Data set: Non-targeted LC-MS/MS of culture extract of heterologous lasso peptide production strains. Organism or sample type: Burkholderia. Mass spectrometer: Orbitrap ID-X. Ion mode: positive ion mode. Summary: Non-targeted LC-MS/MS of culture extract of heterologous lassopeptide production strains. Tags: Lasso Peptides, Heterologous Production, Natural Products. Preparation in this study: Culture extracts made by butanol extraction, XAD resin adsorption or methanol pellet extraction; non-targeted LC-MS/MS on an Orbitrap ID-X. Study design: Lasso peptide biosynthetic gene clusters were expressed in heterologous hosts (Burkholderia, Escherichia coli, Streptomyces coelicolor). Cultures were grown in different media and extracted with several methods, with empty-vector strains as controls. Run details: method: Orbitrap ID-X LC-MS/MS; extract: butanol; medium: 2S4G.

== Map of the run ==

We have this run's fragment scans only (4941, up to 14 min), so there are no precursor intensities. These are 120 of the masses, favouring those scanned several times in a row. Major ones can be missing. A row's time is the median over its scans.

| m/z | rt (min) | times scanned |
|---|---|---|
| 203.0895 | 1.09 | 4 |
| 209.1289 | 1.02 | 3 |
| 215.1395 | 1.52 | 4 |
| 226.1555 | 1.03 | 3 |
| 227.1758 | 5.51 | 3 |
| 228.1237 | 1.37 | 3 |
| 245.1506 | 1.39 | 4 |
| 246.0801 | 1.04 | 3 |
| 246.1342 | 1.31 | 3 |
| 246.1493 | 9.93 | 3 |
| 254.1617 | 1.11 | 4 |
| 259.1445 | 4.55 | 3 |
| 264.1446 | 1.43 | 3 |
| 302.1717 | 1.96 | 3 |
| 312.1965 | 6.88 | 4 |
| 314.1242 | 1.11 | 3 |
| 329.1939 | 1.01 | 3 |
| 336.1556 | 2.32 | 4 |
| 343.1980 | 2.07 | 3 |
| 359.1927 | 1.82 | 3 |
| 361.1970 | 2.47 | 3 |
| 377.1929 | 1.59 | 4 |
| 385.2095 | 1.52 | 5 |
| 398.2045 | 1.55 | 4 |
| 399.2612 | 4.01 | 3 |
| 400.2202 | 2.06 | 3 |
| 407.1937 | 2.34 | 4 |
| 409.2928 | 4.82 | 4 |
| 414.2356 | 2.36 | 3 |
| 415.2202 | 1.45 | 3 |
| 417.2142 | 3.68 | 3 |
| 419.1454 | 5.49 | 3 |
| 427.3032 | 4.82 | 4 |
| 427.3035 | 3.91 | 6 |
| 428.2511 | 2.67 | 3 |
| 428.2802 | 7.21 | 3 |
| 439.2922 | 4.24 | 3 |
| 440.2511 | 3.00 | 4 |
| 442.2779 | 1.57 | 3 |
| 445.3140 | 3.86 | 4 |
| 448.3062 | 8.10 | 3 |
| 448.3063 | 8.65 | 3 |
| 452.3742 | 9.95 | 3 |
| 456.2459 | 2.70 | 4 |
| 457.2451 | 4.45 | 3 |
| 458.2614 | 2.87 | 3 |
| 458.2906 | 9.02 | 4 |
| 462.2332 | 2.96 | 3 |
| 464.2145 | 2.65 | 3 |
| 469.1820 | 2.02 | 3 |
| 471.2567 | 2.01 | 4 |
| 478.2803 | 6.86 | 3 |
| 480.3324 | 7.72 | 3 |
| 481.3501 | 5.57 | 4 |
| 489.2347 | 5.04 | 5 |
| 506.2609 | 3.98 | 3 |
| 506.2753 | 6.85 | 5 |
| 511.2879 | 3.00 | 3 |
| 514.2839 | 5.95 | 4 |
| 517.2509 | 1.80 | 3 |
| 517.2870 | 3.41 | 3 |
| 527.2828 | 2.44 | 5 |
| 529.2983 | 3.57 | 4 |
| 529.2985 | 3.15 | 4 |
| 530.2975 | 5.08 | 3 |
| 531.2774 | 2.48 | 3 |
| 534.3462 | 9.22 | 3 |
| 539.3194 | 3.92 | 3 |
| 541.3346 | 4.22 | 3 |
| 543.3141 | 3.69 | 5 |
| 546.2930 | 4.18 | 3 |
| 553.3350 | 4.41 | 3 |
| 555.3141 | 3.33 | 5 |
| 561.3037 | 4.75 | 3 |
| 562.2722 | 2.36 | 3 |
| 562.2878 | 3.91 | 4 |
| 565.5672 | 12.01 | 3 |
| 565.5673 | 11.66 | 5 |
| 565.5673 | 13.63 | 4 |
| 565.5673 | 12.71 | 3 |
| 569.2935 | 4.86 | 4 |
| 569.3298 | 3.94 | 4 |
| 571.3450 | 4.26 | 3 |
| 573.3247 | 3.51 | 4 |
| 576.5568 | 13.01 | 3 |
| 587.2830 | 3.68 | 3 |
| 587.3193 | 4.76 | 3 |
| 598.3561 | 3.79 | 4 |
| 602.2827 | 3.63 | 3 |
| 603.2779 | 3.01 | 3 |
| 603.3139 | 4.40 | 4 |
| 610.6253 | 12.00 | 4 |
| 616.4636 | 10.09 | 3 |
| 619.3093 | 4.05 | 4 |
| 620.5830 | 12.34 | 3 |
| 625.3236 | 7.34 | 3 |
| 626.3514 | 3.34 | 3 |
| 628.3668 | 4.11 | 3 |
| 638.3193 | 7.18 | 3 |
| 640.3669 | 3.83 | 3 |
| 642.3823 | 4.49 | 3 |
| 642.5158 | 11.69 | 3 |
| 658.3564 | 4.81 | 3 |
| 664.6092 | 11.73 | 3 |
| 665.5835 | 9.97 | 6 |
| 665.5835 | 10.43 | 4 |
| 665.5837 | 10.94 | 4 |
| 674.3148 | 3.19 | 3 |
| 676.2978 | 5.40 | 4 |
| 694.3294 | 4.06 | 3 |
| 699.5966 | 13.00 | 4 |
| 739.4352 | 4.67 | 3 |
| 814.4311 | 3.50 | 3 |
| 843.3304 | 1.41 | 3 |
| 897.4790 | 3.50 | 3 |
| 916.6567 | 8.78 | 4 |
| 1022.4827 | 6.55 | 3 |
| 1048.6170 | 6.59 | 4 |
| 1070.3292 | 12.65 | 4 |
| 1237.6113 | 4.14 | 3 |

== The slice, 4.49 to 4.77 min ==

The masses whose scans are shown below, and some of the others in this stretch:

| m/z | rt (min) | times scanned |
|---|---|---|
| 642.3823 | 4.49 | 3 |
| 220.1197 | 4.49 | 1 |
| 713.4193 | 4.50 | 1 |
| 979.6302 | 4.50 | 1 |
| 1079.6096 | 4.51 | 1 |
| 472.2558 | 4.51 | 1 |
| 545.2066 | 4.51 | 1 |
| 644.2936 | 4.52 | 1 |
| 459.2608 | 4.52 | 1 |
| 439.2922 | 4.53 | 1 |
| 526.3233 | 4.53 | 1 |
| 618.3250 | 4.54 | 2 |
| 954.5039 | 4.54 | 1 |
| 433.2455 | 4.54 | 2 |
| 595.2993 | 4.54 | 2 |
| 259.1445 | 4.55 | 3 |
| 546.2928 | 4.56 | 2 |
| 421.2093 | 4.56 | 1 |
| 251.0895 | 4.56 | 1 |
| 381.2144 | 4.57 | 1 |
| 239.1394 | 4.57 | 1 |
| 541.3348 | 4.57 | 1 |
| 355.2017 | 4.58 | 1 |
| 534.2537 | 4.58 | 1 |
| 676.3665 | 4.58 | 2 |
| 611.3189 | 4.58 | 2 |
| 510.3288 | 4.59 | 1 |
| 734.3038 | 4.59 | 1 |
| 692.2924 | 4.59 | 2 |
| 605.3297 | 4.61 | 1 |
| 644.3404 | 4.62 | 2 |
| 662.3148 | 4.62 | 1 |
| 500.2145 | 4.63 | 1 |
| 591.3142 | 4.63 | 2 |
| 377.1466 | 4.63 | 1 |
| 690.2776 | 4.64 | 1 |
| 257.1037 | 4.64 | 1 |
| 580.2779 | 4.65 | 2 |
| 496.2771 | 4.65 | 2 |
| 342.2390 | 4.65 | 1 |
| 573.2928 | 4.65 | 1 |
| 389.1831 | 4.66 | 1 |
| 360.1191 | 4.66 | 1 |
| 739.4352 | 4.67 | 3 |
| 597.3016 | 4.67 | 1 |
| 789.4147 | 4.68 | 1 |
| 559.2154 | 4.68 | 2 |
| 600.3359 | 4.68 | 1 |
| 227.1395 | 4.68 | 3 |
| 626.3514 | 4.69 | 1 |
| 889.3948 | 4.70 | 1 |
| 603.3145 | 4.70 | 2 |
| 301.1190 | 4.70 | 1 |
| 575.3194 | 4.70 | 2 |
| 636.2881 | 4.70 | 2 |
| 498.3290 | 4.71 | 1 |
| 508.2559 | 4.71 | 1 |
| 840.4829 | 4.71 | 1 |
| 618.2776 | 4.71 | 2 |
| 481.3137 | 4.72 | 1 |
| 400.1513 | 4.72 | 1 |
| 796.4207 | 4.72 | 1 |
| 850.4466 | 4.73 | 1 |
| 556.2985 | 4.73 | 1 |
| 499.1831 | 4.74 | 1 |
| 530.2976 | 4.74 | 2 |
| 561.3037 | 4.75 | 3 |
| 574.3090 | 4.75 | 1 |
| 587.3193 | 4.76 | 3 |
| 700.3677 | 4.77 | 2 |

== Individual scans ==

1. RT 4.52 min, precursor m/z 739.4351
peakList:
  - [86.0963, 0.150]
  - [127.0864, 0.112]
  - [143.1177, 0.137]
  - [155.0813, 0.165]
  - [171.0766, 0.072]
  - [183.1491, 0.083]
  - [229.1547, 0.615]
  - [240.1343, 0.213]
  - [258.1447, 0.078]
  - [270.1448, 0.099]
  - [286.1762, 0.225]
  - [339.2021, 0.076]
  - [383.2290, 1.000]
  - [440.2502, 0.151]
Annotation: By mass alone: 171.0766 C7H11N2O3+, 155.0813 C7H11N2O2+, 143.1177 C7H15N2O+, 127.0864 C6H11N2O+, 86.0963 C5H12N+. Often a marker: 86.0963 (leucine or isoleucine immonium); isomers are possible. No formula scored well. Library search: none.

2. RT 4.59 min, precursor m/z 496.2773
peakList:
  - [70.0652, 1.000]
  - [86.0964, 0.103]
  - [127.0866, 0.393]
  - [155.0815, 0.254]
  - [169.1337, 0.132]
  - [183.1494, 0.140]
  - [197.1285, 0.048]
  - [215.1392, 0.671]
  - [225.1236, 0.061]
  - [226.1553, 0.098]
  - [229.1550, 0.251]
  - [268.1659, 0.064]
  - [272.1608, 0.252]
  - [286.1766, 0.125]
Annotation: C23H38N5O7+; most likely C23H37N5O7 as [M+H]+. No structure assigned.
Fragment ions: 70.0652 = C4H8N+; 86.0964 = C5H12N+; 127.0866 = C6H11N2O+; 155.0815 = C7H11N2O2+; 169.1337 = C9H17N2O+; 183.1494 = C10H19N2O+; 197.1285 = C10H17N2O2+; 215.1392 = C10H19N2O3+; 225.1236 = C11H17N2O3+; 226.1553 = C11H20N3O2+; 229.1550 = C11H21N2O3+; 268.1659 = C13H22N3O3+; 272.1608 = C12H22N3O4+; 286.1766 = C13H24N3O4+

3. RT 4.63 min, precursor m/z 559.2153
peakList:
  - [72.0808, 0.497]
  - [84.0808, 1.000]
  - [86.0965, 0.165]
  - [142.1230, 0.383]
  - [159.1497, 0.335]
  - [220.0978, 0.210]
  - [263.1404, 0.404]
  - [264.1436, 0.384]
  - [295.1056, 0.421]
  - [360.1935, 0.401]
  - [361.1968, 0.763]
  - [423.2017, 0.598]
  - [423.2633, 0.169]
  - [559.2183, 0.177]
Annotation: By mass alone: 159.1497 C8H19N2O+, 142.1230 C8H16NO+, 86.0965 C5H12N+, 84.0808 C5H10N+, 72.0808 C4H10N+. Often a marker: 86.0965 (leucine or isoleucine immonium), 84.0808 (lysine or pipecolate immonium); isomers are possible. Candidate ion formulas, none certain: C24H35N2O13+ 0.13. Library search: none.

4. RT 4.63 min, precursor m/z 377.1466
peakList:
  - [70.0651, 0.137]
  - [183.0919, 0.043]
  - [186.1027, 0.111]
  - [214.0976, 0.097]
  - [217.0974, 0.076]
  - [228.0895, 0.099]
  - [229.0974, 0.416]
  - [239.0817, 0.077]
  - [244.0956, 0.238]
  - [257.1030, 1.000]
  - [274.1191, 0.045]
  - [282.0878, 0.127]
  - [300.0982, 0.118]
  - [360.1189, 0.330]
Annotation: Likely Riboflavin, Cc1cc2nc3c(=O)[nH]c(=O)nc-3n(CC(O)C(O)C(O)CO)c2cc1C (C17H20N4O6, [M+H]+).
Chance of each structure for C17H20N4O6 [M+H]+: Riboflavin, Cc1cc2nc3c(=O)[nH]c(=O)nc-3n(CC(O)C(O)C(O)CO)c2cc1C 82%; other 18%
Fragment ions: 70.0651 = C4H8N+; 183.0919 = C12H11N2+; 186.1027 = C11H12N3+; 214.0976 = C12H12N3O+; 217.0974 = C12H13N2O2+; 229.0974 = C13H13N2O2+; 239.0817 = C14H11N2O2+; 244.0956 = C12H12N4O2+•; 274.1191 = C14H16N3O3+; 282.0878 = C15H12N3O3+; 300.0982 = C15H14N3O4+; 360.1189 = C17H18N3O6+

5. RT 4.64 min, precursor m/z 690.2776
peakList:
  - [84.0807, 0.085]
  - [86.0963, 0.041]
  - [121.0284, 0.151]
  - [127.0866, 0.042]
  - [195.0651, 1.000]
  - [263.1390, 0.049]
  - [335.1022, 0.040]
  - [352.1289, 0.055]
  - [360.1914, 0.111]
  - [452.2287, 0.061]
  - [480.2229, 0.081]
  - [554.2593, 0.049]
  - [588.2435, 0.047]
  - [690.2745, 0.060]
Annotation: By mass alone: 84.0807 C5H10N+. Candidate ion formulas, none certain: C38H41N3NaO8+ 0.18. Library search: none.

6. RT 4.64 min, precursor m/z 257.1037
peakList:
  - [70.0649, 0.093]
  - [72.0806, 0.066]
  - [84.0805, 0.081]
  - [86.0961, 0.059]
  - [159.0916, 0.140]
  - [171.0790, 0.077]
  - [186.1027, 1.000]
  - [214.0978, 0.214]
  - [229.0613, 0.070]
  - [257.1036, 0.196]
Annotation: [M+H]+ of C13H12N4O2; a weak lead is Lumiflavin, Cc1cc2nc3c(O)nc(=O)nc-3n(C)c2cc1C or something close to it.
Chance of each structure for C13H12N4O2 [M+H]+: Lumiflavin, Cc1cc2nc3c(O)nc(=O)nc-3n(C)c2cc1C 45%; other 55%
Fragment ions: 70.0649 = C4H8N+; 159.0916 = C10H11N2+; 186.1027 = C11H12N3+; 214.0978 = C12H12N3O+; 257.1036 = C13H13N4O2+ precursor

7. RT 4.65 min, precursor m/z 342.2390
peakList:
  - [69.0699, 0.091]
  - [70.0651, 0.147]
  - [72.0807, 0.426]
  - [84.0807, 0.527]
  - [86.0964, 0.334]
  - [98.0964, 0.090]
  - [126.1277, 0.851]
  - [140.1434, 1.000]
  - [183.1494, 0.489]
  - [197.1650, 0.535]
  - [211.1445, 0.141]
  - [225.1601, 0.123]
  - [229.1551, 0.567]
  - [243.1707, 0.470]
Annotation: C17H32N3O4+; most likely C17H31N3O4 as [M+H]+. No structure assigned. Likely class: Carboxylic acids and derivatives.
Fragment ions: 69.0699 = C5H9+; 70.0651 = C4H8N+; 72.0807 = C4H10N+; 84.0807 = C5H10N+; 86.0964 = C5H12N+; 98.0964 = C6H12N+; 126.1277 = C8H16N+; 140.1434 = C9H18N+; 183.1494 = C10H19N2O+; 197.1650 = C11H21N2O+; 211.1445 = C11H19N2O2+; 225.1601 = C12H21N2O2+; 229.1551 = C11H21N2O3+; 243.1707 = C12H23N2O3+

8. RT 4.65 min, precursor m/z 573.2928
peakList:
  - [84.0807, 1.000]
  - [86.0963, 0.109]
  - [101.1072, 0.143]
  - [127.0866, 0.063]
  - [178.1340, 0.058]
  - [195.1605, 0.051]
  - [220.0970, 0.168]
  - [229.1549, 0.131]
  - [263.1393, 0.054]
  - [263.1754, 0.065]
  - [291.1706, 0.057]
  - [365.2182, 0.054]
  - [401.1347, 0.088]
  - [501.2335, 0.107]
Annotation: By mass alone: 127.0866 C6H11N2O+, 101.1072 C5H13N2+, 86.0963 C5H12N+, 84.0807 C5H10N+. Often a marker: 84.0807 (lysine or pipecolate immonium); isomers are possible. Candidate ion formulas, none certain: C29H41N4O8+ 0.24. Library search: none.

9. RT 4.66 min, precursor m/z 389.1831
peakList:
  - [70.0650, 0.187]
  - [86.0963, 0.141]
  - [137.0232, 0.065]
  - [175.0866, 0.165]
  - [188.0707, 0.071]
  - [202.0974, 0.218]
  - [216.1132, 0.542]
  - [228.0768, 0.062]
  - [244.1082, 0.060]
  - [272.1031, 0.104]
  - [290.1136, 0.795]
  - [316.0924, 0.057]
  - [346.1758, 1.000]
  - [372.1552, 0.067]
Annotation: Candidate ion formulas, none certain: C19H25N4O5+ 0.53. If right, neutral C19H24N4O5, [M+H]+. Under C19H25N4O5+: peaks explained: 372.1552 C19H22N3O5+, 346.1758 C18H24N3O4+, 316.0924 C15H14N3O5+, 290.1136 C14H16N3O4+, 272.1031 C14H14N3O3+, 244.1082 C13H14N3O2+, 228.0768 C12H10N3O2+, 216.1132 C12H14N3O+, 202.0974 C11H12N3O+, 188.0707 C11H10NO2+, 175.0866 C10H11N2O+, 137.0232 C7H5O3+, 86.0963 C5H12N+, 70.0650 C4H8N+. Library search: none.

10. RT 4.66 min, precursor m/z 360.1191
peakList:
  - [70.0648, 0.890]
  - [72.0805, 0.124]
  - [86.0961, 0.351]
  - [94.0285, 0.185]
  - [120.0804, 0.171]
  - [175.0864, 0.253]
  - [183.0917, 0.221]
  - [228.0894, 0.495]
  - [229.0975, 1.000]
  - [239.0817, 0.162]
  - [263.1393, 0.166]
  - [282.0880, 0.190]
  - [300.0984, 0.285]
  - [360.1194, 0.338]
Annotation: Elutes with scan 4, and together they fit one molecule, C17H20N4O6, as [M+H]+ there and [M+H-NH3]+ here. The ion is then C17H18N3O6+.
Fragment ions: 70.0648 = C4H8N+; 72.0805 = C4H10N+; 86.0961 = C5H12N+; 94.0285 = C5H4NO+; 120.0804 = C8H10N+; 175.0864 = C10H11N2O+; 183.0917 = C12H11N2+; 228.0894 = C13H12N2O2+•; 229.0975 = C13H13N2O2+; 239.0817 = C14H11N2O2+; 282.0880 = C15H12N3O3+; 300.0984 = C15H14N3O4+; 360.1194 = C17H18N3O6+ precursor

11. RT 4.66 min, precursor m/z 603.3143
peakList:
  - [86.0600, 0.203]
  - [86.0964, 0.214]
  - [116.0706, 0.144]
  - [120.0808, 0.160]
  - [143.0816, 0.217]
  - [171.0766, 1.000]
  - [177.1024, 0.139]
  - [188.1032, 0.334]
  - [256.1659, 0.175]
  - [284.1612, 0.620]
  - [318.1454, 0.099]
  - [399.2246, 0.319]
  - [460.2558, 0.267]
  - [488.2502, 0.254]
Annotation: C29H43N6O8+; most likely C29H42N6O8 as [M+H]+. No structure assigned.
Fragment ions: 86.0600 = C4H8NO+; 86.0964 = C5H12N+; 116.0706 = C5H10NO2+; 120.0808 = C8H10N+; 143.0816 = C6H11N2O2+; 171.0766 = C7H11N2O3+; 177.1024 = C10H13N2O+; 188.1032 = C7H14N3O3+; 256.1659 = C12H22N3O3+; 284.1612 = C13H22N3O4+; 318.1454 = C16H20N3O4+; 399.2246 = C18H31N4O6+; 460.2558 = C23H34N5O5+; 488.2502 = C24H34N5O6+

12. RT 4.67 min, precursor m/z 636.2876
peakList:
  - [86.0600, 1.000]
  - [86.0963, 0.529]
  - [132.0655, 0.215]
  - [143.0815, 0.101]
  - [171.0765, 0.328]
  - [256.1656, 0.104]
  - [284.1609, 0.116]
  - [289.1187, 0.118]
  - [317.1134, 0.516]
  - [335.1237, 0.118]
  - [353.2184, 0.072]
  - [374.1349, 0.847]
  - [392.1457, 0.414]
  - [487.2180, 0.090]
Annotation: By mass alone: 171.0765 C7H11N2O3+, 143.0815 C6H11N2O2+, 132.0655 C5H10NO3+, 86.0963 C5H12N+, 86.0600 C4H8NO+. Often a marker: 86.0963 (leucine or isoleucine immonium); isomers are possible. Candidate ion formulas, none certain: C29H42N5O11+ 0.08. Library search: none.

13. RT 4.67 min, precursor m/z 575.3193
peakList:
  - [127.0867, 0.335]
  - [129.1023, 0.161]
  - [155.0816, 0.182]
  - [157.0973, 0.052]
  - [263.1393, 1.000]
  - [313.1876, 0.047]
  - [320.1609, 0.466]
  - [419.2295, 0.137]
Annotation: C28H43N6O7+; most likely C28H42N6O7 as [M+H]+. No structure assigned. Likely class: Polypeptides.
Chance of each structure for C28H42N6O7 [M+H]+: CC(C)C(NC(=O)CN)C(=O)NC(C(=O)NCC(=O)N1CCCC1C(=O)NC(Cc1ccccc1)C(=O)O)C(C)C (in silico) 13%; CC(C)C(N)C(=O)NCC(=O)NC(C(=O)NCC(=O)N1CCCC1C(=O)NC(Cc1ccccc1)C(=O)O)C(C)C (in silico) 4%; other 83%
Fragment ions: 127.0867 = C6H11N2O+; 129.1023 = C6H13N2O+; 155.0816 = C7H11N2O2+; 157.0973 = C7H13N2O2+; 263.1393 = C14H19N2O3+; 313.1876 = C14H25N4O4+; 320.1609 = C16H22N3O4+; 419.2295 = C21H31N4O5+

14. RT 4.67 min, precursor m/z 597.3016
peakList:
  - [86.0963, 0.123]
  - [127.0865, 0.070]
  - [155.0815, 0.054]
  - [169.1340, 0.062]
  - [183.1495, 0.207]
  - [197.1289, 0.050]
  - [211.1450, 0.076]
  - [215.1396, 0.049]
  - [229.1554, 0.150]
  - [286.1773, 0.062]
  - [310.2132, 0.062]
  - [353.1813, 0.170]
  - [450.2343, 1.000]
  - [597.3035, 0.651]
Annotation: Appears at about the same time as scan 13, and together they fit one molecule, C28H42N6O7, as [M+H]+ there and [M+Na]+ here. That would make the ion C28H42N6NaO7+.
Fragment ions: 86.0963 = C5H12N+; 127.0865 = C6H11N2O+; 155.0815 = C7H11N2O2+; 169.1340 = C9H17N2O+; 183.1495 = C10H19N2O+; 197.1289 = C10H17N2O2+; 215.1396 = C10H19N2O3+; 229.1554 = C11H21N2O3+; 597.3035 = C28H42N6NaO7+ precursor

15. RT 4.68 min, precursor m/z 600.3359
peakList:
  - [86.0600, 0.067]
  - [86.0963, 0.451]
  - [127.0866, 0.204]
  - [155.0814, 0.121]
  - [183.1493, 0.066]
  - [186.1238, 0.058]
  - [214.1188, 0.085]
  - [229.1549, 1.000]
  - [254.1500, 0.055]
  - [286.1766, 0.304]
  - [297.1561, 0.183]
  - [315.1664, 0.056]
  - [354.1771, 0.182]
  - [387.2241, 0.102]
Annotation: By mass alone: 155.0814 C7H11N2O2+, 127.0866 C6H11N2O+, 86.0963 C5H12N+, 86.0600 C4H8NO+. Often a marker: 86.0963 (leucine or isoleucine immonium); isomers are possible. No formula scored well. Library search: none.

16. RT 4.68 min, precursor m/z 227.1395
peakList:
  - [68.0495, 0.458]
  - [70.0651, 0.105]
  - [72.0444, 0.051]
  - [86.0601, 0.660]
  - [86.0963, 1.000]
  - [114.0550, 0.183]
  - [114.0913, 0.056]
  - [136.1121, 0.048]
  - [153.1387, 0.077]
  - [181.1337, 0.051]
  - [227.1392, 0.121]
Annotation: Tentative: cyclo(L-Leu-L-4-Hyp) (C11H18N2O3, [M+H]+), CC(C)CC1NC(=O)C2CC(O)CN2C1=O, or a close isomer.
Fragment ions: 68.0495 = C4H6N+; 70.0651 = C4H8N+; 72.0444 = C3H6NO+; 86.0601 = C4H8NO+; 86.0963 = C5H12N+; 114.0550 = C5H8NO2+; 114.0913 = C6H12NO+; 136.1121 = C9H14N+; 153.1387 = C9H17N2+; 181.1337 = C10H17N2O+; 227.1392 = C11H19N2O3+ precursor

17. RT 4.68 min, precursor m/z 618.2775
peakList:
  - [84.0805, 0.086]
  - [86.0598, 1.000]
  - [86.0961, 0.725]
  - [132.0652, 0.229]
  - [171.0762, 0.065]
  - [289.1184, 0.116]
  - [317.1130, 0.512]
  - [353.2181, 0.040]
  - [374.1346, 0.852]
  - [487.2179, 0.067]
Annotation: By mass alone: 171.0762 C7H11N2O3+, 132.0652 C5H10NO3+, 86.0961 C5H12N+, 86.0598 C4H8NO+, 84.0805 C5H10N+. Often a marker: 86.0961 (leucine or isoleucine immonium); isomers are possible. No formula scored well. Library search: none.

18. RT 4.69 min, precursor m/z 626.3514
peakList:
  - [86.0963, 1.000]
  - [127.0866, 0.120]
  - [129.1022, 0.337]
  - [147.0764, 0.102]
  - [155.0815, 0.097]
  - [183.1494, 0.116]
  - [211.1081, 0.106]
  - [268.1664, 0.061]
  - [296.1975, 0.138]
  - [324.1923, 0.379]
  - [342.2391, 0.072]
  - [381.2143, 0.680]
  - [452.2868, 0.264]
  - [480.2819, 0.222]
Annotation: C28H48N7O9+; most likely C28H47N7O9 as [M+H]+. No structure assigned.
Fragment ions: 86.0963 = C5H12N+; 127.0866 = C6H11N2O+; 129.1022 = C6H13N2O+; 147.0764 = C5H11N2O3+; 155.0815 = C7H11N2O2+; 183.1494 = C10H19N2O+; 211.1081 = C10H15N2O3+; 268.1664 = C13H22N3O3+; 296.1975 = C15H26N3O3+; 381.2143 = C18H29N4O5+; 480.2819 = C23H38N5O6+

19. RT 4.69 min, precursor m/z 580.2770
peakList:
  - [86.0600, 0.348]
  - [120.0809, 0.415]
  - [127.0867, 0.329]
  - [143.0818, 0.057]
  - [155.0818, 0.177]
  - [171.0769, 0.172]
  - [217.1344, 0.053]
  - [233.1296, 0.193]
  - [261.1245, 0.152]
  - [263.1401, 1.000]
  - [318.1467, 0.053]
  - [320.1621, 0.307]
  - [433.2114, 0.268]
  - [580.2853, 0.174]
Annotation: C30H38N5O7+; most likely C30H37N5O7 as [M+H]+. No structure assigned.
Chance of each structure for C30H37N5O7 [M+H]+: NC(Cc1ccccc1)C(=O)N1CC(O)CC1C(=O)NCC(=O)N1CCCC1C(=O)NC(Cc1ccccc1)C(=O)O (in silico) 20%; NC(Cc1ccccc1)C(=O)N1CCC(O)C1C(=O)NCC(=O)N1CCCC1C(=O)NC(Cc1ccccc1)C(=O)O (in silico) 3%; other 77%
Fragment ions: 86.0600 = C4H8NO+; 120.0809 = C8H10N+; 127.0867 = C6H11N2O+; 143.0818 = C6H11N2O2+; 155.0818 = C7H11N2O2+; 171.0769 = C7H11N2O3+; 217.1344 = C13H17N2O+; 233.1296 = C13H17N2O2+; 261.1245 = C14H17N2O3+; 263.1401 = C14H19N2O3+; 320.1621 = C18H24O5+•; 433.2114 = C26H29N2O4+

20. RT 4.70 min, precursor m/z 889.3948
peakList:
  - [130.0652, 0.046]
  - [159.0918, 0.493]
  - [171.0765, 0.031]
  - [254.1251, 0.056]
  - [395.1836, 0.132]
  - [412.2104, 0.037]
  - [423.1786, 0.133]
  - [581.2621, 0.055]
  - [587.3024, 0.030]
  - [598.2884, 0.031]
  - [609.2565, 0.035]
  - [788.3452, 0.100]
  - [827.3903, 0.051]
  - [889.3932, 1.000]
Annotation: By mass alone: 171.0765 C7H11N2O3+, 159.0918 C10H11N2+, 130.0652 C9H8N+. Often a marker: 159.0918 (tryptophan immonium); isomers are possible. No formula scored well. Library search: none.

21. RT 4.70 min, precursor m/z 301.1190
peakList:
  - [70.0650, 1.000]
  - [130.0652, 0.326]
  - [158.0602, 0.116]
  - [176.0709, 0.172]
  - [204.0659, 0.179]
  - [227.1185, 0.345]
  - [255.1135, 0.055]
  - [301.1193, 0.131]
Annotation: C16H17N2O4+; most likely C16H16N2O4 as [M+H]+. No structure assigned.
Fragment ions: 70.0650 = C4H8N+; 130.0652 = C9H8N+; 158.0602 = C10H8NO+; 176.0709 = C10H10NO2+; 204.0659 = C11H10NO3+; 227.1185 = C14H15N2O+; 255.1135 = C15H15N2O2+; 301.1193 = C16H17N2O4+ precursor

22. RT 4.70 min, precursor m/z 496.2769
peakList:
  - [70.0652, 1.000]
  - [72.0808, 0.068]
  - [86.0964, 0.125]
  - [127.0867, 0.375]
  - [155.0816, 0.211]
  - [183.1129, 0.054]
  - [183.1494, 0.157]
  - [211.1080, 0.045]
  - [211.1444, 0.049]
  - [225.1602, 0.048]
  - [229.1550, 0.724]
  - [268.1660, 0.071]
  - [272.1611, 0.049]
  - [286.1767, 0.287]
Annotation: C23H38N5O7+; most likely C23H37N5O7 as [M+H]+. No structure assigned. Likely class: Polypeptides.
Fragment ions: 70.0652 = C4H8N+; 72.0808 = C4H10N+; 86.0964 = C5H12N+; 127.0867 = C6H11N2O+; 155.0816 = C7H11N2O2+; 183.1129 = C9H15N2O2+; 183.1494 = C10H19N2O+; 211.1080 = C10H15N2O3+; 211.1444 = C11H19N2O2+; 225.1602 = C12H21N2O2+; 229.1550 = C11H21N2O3+; 268.1660 = C13H22N3O3+; 272.1611 = C12H22N3O4+; 286.1767 = C13H24N3O4+

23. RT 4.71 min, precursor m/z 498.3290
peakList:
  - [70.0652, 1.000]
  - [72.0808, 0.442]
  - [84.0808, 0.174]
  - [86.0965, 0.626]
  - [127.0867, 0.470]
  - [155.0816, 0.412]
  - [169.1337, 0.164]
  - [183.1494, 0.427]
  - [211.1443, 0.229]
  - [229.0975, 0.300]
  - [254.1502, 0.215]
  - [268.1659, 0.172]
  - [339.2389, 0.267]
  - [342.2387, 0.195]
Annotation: C24H44N5O6+; most likely C24H43N5O6 as [M+H]+. No structure assigned.
Fragment ions: 70.0652 = C4H8N+; 72.0808 = C4H10N+; 84.0808 = C5H10N+; 86.0965 = C5H12N+; 127.0867 = C6H11N2O+; 155.0816 = C7H11N2O2+; 169.1337 = C9H17N2O+; 183.1494 = C10H19N2O+; 211.1443 = C11H19N2O2+; 229.0975 = C13H13N2O2+; 254.1502 = C12H20N3O3+; 268.1659 = C13H22N3O3+; 339.2389 = C17H31N4O3+; 342.2387 = C17H32N3O4+

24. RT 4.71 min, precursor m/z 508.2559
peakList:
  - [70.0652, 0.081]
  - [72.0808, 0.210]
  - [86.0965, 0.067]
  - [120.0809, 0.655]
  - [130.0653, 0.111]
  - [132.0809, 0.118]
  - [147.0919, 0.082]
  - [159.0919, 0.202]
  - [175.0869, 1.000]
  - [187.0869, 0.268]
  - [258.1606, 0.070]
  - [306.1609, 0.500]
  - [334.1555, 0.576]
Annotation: C27H34N5O5+; most likely C27H33N5O5 as [M+H]+. No structure assigned. Likely class: Polypeptides.
Chance of each structure for C27H33N5O5 [M+H]+: CC(C)C(NC(=O)C(Cc1c[nH]c2ccccc12)NC(=O)C(N)Cc1ccccc1)C(=O)NCC(=O)O (in silico) 19%; other 81%
Fragment ions: 70.0652 = C4H8N+; 72.0808 = C4H10N+; 86.0965 = C5H12N+; 120.0809 = C8H10N+; 130.0653 = C9H8N+; 132.0809 = C9H10N+; 147.0919 = C9H11N2+; 159.0919 = C10H11N2+; 175.0869 = C10H11N2O+; 187.0869 = C11H11N2O+; 258.1606 = C15H20N3O+; 306.1609 = C19H20N3O+; 334.1555 = C20H20N3O2+

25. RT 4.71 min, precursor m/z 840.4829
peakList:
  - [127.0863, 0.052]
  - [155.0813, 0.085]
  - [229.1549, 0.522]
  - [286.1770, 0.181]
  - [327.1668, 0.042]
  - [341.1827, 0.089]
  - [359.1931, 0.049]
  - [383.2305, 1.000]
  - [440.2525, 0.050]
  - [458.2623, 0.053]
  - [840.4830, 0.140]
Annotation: By mass alone: 155.0813 C7H11N2O2+, 127.0863 C6H11N2O+. No formula scored well. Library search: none.

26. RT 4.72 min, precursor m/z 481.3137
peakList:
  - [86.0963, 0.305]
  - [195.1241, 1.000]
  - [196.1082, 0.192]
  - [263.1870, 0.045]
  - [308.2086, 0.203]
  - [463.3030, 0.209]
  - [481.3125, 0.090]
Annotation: C23H41N6O5+; most likely C23H40N6O5 as [M+H]+. No structure assigned. Another ion of the same compound would help confirm this.
Fragment ions: 86.0963 = C5H12N+; 195.1241 = C9H15N4O+; 196.1082 = C9H14N3O2+; 263.1870 = C14H23N4O+; 308.2086 = C15H26N5O2+; 463.3030 = C23H39N6O4+; 481.3125 = C23H41N6O5+ precursor

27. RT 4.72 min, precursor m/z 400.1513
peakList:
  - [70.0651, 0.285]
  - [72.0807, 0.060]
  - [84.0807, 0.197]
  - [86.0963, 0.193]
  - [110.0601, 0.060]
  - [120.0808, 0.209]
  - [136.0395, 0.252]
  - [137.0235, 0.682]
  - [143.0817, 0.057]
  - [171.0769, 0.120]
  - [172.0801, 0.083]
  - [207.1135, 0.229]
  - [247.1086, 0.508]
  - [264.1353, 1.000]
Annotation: C20H22N3O6+; most likely C20H21N3O6 as [M+H]+. No structure assigned.
Fragment ions: 70.0651 = C4H8N+; 72.0807 = C4H10N+; 84.0807 = C5H10N+; 86.0963 = C5H12N+; 110.0601 = C6H8NO+; 120.0808 = C8H10N+; 136.0395 = C7H6NO2+; 137.0235 = C7H5O3+; 143.0817 = C6H11N2O2+; 171.0769 = C7H11N2O3+; 207.1135 = C11H15N2O2+; 247.1086 = C13H15N2O3+; 264.1353 = C13H18N3O3+

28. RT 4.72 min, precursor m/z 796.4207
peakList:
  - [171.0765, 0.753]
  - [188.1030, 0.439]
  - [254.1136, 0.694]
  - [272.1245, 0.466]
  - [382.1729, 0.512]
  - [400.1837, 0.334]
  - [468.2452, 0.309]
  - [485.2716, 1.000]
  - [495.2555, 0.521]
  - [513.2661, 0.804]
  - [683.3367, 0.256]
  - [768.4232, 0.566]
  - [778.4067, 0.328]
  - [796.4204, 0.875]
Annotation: By mass alone: 171.0765 C7H11N2O3+. No formula scored well. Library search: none.

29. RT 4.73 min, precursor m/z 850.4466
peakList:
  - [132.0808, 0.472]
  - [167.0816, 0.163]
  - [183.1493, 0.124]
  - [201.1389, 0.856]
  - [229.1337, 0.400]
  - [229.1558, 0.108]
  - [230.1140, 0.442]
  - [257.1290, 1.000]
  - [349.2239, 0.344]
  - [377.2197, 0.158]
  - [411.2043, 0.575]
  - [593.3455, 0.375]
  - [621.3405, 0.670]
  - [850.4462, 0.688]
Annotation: Best ion formula, uncertain: C42H60N9O10+.
Fragment ions: 132.0808 = C9H10N+; 167.0816 = C8H11N2O2+; 183.1493 = C10H19N2O+; 201.1389 = C13H17N2+; 229.1337 = C14H17N2O+; 229.1558 = C11H21N2O3+; 230.1140 = C9H16N3O4+; 257.1290 = C15H17N2O2+; 349.2239 = C18H29N4O3+; 850.4462 = C42H60N9O10+ precursor

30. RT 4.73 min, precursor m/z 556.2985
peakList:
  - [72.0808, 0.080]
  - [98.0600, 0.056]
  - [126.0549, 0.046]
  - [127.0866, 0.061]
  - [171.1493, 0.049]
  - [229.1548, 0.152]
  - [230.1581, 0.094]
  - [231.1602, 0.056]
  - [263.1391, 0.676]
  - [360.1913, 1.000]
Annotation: C25H42N5O9+; most likely C25H41N5O9 as [M+H]+. No structure assigned. Likely class: Polypeptides. A better scan would help confirm this.
Fragment ions: 72.0808 = C4H10N+; 98.0600 = C5H8NO+; 126.0549 = C6H8NO2+; 127.0866 = C6H11N2O+; 171.1493 = C9H19N2O+; 229.1548 = C11H21N2O3+; 263.1391 = C14H19N2O3+; 360.1913 = C19H26N3O4+

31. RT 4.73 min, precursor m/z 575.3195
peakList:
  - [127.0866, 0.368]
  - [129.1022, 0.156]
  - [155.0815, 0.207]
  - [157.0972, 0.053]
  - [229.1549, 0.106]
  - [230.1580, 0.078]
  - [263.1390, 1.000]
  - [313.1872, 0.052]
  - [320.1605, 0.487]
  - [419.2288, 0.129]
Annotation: C28H43N6O7+; most likely C28H42N6O7 as [M+H]+. No structure assigned.
Chance of each structure for C28H42N6O7 [M+H]+: CC(C)C(NC(=O)CN)C(=O)NC(C(=O)NCC(=O)N1CCCC1C(=O)NC(Cc1ccccc1)C(=O)O)C(C)C (in silico) 13%; CC(C)C(N)C(=O)NCC(=O)NC(C(=O)NCC(=O)N1CCCC1C(=O)NC(Cc1ccccc1)C(=O)O)C(C)C (in silico) 4%; other 83%
Fragment ions: 127.0866 = C6H11N2O+; 129.1022 = C6H13N2O+; 155.0815 = C7H11N2O2+; 157.0972 = C7H13N2O2+; 229.1549 = C11H21N2O3+; 263.1390 = C14H19N2O3+; 313.1872 = C14H25N4O4+; 320.1605 = C16H22N3O4+; 419.2288 = C21H31N4O5+

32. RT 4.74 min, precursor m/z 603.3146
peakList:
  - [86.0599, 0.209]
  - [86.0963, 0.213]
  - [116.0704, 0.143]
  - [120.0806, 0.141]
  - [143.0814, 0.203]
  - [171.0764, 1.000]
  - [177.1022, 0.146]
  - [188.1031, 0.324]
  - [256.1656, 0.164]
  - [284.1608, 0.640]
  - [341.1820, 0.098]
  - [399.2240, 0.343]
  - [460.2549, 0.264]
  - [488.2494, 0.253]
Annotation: C29H43N6O8+; most likely C29H42N6O8 as [M+H]+. No structure assigned.
Fragment ions: 86.0599 = C4H8NO+; 86.0963 = C5H12N+; 116.0704 = C5H10NO2+; 120.0806 = C8H10N+; 143.0814 = C6H11N2O2+; 171.0764 = C7H11N2O3+; 177.1022 = C10H13N2O+; 188.1031 = C7H14N3O3+; 256.1656 = C12H22N3O3+; 284.1608 = C13H22N3O4+; 341.1820 = C15H25N4O5+; 399.2240 = C18H31N4O6+; 460.2549 = C23H34N5O5+; 488.2494 = C24H34N5O6+

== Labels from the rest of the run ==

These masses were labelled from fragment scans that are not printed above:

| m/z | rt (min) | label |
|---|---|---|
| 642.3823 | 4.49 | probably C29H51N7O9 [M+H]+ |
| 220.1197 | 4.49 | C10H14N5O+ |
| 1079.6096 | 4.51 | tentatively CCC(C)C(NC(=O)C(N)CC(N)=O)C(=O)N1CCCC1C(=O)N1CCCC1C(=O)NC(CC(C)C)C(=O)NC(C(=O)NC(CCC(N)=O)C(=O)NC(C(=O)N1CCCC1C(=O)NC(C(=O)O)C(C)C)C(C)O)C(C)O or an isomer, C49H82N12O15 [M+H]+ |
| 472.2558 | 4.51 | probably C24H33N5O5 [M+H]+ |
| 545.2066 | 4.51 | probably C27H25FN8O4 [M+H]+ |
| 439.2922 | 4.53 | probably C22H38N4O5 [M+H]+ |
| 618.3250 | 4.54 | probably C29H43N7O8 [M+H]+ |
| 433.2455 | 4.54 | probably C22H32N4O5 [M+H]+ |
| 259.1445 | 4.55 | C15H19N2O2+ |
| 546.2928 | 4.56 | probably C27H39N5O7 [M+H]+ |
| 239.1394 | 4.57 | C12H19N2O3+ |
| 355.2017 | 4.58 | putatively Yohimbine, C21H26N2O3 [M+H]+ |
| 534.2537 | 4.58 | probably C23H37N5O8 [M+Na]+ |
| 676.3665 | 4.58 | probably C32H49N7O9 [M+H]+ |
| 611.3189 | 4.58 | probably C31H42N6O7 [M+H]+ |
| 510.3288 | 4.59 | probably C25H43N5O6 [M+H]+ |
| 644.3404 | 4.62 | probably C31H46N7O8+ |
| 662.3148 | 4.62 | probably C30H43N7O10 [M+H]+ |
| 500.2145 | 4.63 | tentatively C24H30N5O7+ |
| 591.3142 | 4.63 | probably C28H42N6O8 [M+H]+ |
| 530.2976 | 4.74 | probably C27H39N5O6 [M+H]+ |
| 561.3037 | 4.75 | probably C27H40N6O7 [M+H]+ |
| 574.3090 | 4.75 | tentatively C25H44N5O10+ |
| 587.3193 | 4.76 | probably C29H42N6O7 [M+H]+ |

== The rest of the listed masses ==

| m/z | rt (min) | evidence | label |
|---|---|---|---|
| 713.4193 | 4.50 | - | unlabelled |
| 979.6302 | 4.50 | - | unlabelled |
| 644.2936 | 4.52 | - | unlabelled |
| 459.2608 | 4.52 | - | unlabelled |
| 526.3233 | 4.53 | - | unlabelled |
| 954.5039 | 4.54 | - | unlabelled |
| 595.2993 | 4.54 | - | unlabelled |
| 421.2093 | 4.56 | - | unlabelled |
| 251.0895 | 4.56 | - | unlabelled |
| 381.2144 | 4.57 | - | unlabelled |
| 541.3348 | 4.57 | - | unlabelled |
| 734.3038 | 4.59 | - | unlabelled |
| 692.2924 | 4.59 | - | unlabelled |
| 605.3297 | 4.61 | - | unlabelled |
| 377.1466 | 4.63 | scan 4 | likely Riboflavin, C17H20N4O6 [M+H]+ |
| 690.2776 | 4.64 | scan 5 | unlabelled |
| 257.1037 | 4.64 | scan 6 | tentatively Lumiflavin or an isomer, C13H12N4O2 [M+H]+ |
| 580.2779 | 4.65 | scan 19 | probably C30H37N5O7 [M+H]+ |
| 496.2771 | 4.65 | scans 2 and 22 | probably C23H37N5O7 [M+H]+ |
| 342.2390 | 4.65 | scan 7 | probably C17H31N3O4 [M+H]+ |
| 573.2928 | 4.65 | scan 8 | unlabelled |
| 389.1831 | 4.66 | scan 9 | unlabelled |
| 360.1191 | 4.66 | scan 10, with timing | probably [M+H-NH3]+ of the molecule that gives 377.1466 (likely Riboflavin) |
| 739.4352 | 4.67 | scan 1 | unlabelled |
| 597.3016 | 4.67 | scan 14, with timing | probably [M+Na]+ of the molecule that gives 575.3194 (C28H42N6O7) |
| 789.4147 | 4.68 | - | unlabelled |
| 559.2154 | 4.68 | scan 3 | unlabelled |
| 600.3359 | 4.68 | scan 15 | unlabelled |
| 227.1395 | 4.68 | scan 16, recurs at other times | tentatively cyclo(L-Leu-L-4-Hyp) or an isomer, C11H18N2O3 [M+H]+ (perhaps background, or a peak's tail) |
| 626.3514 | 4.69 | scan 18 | probably C28H47N7O9 [M+H]+ |
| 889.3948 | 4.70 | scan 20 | unlabelled |
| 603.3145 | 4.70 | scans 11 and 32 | probably C29H42N6O8 [M+H]+ |
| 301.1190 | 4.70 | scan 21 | probably C16H16N2O4 [M+H]+ |
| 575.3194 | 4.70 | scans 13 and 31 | probably C28H42N6O7 [M+H]+ |
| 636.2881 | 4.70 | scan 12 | unlabelled |
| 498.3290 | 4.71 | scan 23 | probably C24H43N5O6 [M+H]+ |
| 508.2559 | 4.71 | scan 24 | probably C27H33N5O5 [M+H]+ |
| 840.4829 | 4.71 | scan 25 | unlabelled |
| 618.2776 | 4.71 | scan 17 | unlabelled |
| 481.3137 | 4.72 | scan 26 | probably C23H40N6O5 [M+H]+ |
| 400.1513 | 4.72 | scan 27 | probably C20H21N3O6 [M+H]+ |
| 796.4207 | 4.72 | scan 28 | unlabelled |
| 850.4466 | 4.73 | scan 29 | tentatively C42H60N9O10+ |
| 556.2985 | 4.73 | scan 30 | probably C25H41N5O9 [M+H]+ |
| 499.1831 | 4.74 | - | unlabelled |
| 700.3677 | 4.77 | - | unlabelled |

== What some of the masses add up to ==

- At 4.63 min, 2 masses probably come from one molecule, likely Riboflavin (C17H20N4O6): 377.1466 [M+H]+ and 360.1191 [M+H-NH3]+.
- At 4.70 min, 2 masses probably come from one molecule, C28H42N6O7: 575.3194 [M+H]+ and 597.3016 [M+Na]+.